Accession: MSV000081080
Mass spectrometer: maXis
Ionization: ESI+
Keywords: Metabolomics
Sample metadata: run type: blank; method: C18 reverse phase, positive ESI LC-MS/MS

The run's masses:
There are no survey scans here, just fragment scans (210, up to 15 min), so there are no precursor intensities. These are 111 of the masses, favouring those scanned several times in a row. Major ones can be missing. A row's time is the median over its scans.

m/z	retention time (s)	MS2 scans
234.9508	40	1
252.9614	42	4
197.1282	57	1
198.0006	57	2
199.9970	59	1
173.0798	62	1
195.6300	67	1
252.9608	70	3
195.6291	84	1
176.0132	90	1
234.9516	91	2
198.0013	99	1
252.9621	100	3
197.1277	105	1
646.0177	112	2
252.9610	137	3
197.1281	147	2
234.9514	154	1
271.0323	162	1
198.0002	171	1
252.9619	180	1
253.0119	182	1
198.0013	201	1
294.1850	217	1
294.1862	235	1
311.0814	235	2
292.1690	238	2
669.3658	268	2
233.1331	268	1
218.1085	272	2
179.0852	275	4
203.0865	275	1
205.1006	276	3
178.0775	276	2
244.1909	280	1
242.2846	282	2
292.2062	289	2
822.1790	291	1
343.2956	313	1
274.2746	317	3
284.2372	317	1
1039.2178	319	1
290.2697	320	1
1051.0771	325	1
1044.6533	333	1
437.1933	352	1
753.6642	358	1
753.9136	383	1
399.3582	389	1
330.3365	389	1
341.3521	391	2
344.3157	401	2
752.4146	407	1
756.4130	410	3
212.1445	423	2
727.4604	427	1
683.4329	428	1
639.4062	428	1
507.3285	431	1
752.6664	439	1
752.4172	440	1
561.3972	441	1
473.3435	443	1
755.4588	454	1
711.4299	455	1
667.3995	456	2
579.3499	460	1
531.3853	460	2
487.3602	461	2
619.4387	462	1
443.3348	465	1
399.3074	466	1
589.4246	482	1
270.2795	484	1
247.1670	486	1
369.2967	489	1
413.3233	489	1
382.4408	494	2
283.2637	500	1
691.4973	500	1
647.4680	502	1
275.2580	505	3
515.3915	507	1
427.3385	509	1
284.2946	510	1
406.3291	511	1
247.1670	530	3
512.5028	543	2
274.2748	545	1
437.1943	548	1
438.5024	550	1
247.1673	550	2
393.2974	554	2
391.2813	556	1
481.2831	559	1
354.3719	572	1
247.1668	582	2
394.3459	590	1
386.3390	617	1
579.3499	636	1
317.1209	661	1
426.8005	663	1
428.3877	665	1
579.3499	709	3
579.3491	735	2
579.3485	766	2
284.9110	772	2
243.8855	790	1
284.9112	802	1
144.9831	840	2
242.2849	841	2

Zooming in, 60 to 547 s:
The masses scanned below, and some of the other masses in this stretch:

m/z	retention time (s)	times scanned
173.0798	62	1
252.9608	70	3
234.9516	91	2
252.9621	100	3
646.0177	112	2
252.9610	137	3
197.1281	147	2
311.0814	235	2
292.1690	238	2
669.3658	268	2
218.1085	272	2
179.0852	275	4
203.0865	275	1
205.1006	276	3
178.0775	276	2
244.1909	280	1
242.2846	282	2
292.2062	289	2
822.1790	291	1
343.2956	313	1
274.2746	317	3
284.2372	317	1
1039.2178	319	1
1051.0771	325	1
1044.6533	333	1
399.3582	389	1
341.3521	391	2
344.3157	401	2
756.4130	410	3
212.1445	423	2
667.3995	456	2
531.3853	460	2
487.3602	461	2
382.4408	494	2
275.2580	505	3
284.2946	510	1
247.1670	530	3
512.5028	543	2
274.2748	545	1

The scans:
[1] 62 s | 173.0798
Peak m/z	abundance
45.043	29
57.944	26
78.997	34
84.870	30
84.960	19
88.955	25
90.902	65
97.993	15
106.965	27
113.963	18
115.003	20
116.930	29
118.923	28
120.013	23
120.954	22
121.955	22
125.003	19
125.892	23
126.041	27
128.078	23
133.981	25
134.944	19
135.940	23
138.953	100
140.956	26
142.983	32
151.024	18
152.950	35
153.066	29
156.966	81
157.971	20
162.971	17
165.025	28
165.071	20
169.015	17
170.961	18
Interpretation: By mass alone: 115.003 C4H3O4+. Formula: undetermined. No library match.

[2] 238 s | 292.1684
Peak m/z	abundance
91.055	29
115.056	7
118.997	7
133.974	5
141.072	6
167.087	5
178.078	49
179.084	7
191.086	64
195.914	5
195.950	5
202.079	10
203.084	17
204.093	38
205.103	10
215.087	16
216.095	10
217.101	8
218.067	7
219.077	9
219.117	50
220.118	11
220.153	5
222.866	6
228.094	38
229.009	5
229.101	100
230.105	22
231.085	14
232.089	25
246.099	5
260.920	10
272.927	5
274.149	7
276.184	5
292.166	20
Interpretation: Ion formula C20H22NO+; adduct and structure open.
Peaks:
  232.089 = C17H12O+•
  229.101 = C18H13+
  228.094 = C18H12+•
  219.117 = C17H15+ (loss of C3H7NO)
  217.101 = C17H13+ (loss of C3H9NO)
  215.087 = C17H11+
  191.086 = C15H11+
  178.078 = C14H10+•
  91.055 = C7H7+

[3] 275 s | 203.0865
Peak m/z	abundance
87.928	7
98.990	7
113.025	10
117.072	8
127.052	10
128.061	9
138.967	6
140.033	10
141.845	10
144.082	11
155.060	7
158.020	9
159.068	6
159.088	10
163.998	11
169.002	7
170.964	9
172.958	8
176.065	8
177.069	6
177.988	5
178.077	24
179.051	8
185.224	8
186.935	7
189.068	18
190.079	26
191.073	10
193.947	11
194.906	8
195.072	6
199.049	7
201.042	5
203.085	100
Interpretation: Best ion formula, uncertain: C16H11+. A better scan would help confirm this.

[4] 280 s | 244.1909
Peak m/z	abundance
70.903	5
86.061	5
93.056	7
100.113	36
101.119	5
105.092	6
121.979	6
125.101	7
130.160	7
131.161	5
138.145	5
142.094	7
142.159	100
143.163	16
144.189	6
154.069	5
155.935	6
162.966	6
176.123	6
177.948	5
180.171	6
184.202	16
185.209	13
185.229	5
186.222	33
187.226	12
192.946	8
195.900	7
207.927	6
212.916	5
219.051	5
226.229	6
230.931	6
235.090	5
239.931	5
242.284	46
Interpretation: Ion formula C13H26NO3+; adduct and structure open.

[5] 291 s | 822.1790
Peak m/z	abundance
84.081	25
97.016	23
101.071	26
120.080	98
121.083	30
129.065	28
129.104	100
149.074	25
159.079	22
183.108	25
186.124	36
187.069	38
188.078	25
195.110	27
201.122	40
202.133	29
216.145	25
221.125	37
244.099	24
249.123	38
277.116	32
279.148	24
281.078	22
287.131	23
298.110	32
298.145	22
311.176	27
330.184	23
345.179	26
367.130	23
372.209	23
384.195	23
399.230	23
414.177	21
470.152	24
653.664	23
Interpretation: By mass alone: 101.071 C4H9N2O+, 84.081 C5H10N+. Often a marker: 84.081 (lysine or pipecolate immonium); isomers are possible. Formula: undetermined. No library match.

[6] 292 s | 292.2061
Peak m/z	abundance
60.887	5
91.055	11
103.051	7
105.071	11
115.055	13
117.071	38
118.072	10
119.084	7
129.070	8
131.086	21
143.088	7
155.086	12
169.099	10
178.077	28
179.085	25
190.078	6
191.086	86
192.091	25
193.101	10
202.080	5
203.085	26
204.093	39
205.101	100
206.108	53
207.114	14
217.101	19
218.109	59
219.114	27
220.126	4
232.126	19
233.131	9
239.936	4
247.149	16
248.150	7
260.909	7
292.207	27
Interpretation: Ion formula C21H26N+; adduct and structure open.
Peaks:
  292.207 = C21H26N+ (precursor)
  247.149 = C19H19+ (loss of C2H7N)
  232.126 = C18H16+•
  218.109 = C17H14+•
  205.101 = C16H13+ (loss of C5H13N)
  204.093 = C16H12+•
  193.101 = C15H13+ (loss of C6H13N)
  191.086 = C15H11+
  179.085 = C14H11+
  178.077 = C14H10+•
  155.086 = C12H11+
  131.086 = C10H11+
  129.070 = C10H9+
  117.071 = C9H9+
  115.055 = C9H7+
  105.071 = C8H9+
  91.055 = C7H7+

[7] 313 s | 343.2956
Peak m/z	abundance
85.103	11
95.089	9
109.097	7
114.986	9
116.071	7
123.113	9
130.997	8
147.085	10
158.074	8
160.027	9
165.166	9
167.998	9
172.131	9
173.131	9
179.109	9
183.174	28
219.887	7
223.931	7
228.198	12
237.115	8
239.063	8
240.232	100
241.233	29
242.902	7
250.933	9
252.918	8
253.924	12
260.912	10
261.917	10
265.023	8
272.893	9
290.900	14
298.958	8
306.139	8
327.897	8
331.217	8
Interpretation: Ion formula C19H39N2O3+; adduct and structure open. Likely class: Carboxylic acids and derivatives.
Peaks:
  240.232 = C15H30NO+
  183.174 = C12H23O+
  116.071 = C5H10NO2+

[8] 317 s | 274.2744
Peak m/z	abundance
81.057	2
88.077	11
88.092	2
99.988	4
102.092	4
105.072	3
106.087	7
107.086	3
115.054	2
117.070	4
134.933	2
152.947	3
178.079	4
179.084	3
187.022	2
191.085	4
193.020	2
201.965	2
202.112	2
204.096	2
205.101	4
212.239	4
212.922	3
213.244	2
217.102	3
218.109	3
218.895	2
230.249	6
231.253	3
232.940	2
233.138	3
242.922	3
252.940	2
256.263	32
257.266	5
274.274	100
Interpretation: Ion formula C16H36NO2+; adduct and structure open.
Peaks:
  274.274 = C16H36NO2+ (precursor)
  256.263 = C16H34NO+ (loss of H2O)
  230.249 = C14H32NO+ (loss of C2H4O)
  107.086 = C8H11+
  106.087 = C4H12NO2+
  102.092 = C5H12NO+
  88.077 = C4H10NO+

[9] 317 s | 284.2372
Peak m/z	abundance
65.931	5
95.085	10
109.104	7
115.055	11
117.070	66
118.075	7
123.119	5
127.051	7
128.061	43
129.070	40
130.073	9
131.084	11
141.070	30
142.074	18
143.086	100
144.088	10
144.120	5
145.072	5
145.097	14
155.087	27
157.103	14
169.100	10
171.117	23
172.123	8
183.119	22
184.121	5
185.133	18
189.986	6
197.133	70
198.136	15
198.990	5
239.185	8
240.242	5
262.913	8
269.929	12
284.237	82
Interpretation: Ion formula C20H30N+; adduct and structure open.
Peaks:
  284.237 = C20H30N+ (precursor)
  197.133 = C15H17+ (loss of C5H13N)
  185.133 = C14H17+ (loss of C6H13N)
  171.117 = C13H15+
  143.086 = C11H11+
  141.070 = C11H9+
  129.070 = C10H9+
  128.061 = C10H8+•
  117.070 = C9H9+
  115.055 = C9H7+
  95.085 = C7H11+

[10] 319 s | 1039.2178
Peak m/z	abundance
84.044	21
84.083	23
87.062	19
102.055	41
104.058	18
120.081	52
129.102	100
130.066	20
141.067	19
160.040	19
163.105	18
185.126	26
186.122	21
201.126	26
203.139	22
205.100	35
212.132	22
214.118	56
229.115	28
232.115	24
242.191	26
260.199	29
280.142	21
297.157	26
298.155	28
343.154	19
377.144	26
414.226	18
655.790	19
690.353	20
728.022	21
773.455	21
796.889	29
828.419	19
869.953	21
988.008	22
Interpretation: By mass alone: 130.066 C9H8N+, 120.081 C8H10N+, 102.055 C4H8NO2+, 84.044 C4H6NO+. Often a marker: 130.066 (indole methylene), 120.081 (phenylalanine immonium), 84.044 (glutamate or glutamine fragment); isomers are possible. Formula: undetermined. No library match.

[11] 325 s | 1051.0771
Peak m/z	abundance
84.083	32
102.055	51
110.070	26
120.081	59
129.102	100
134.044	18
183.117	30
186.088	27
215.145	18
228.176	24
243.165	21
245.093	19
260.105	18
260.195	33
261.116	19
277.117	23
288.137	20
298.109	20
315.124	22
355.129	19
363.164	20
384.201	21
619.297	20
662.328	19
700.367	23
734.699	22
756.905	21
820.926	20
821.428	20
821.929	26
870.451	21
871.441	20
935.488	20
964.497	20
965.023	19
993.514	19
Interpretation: By mass alone: 120.081 C8H10N+, 102.055 C4H8NO2+. Often a marker: 120.081 (phenylalanine immonium); isomers are possible. Formula: undetermined. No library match.

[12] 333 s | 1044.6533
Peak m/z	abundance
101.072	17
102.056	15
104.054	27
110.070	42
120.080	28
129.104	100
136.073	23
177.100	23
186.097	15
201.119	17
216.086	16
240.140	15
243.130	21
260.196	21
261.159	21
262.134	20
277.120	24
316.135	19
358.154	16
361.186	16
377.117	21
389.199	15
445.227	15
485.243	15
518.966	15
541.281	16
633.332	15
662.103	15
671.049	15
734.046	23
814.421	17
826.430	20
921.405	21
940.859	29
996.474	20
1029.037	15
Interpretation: By mass alone: 120.080 C8H10N+, 102.056 C4H8NO2+. Often a marker: 120.080 (phenylalanine immonium); isomers are possible. Formula: undetermined. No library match.

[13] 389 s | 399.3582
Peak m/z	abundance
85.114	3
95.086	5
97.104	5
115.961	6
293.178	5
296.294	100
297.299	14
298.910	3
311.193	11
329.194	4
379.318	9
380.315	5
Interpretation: Likely formula C23H46N2O3 ([M+H]+, ion C23H47N2O3+). Likely class: Carboxylic acids and derivatives.
Chance of each structure for C23H46N2O3 [M+H]+:
  pendecamaine, CCCCCCCCCCCCCCCC(=O)NCCC[N+](C)(C)CC(=O)[O-] 46%
  something else 54%
Peaks:
  296.294 = C19H38NO+
  95.086 = C7H11+

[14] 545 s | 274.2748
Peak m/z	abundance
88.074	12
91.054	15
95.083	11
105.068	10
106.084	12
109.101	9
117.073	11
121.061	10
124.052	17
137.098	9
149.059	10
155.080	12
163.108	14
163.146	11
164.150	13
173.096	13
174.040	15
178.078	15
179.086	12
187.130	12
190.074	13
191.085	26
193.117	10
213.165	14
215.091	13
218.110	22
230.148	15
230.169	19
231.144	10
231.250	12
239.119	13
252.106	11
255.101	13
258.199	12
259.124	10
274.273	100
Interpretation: Best ion formula, uncertain: C16H36NO2+. Much of the strong signal is not assigned to this ion.

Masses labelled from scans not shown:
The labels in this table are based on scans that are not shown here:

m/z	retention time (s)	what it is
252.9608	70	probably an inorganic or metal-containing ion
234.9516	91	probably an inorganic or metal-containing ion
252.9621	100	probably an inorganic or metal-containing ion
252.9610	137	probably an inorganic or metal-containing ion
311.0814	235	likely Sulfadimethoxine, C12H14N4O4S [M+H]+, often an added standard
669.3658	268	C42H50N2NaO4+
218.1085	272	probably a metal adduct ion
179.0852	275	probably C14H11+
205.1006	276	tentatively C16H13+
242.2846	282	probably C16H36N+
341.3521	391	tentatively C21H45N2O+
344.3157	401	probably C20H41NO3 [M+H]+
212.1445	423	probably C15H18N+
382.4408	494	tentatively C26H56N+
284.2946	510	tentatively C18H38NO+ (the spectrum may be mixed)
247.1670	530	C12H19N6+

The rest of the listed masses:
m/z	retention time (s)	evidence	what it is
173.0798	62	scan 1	not assigned
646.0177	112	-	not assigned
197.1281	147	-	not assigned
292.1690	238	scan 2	C20H22NO+
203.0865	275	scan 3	tentatively C16H11+
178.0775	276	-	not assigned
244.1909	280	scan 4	probably C13H26NO3+
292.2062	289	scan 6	C21H26N+
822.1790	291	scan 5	not assigned
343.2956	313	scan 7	C19H39N2O3+
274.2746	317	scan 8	C16H36NO2+
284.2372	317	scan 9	C20H30N+
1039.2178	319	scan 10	not assigned
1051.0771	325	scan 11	not assigned
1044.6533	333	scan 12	not assigned
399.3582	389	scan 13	probably C23H46N2O3 [M+H]+
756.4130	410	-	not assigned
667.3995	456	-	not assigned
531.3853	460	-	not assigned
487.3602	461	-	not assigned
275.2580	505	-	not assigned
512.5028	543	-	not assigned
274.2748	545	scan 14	tentatively C16H36NO2+ (the spectrum may be mixed)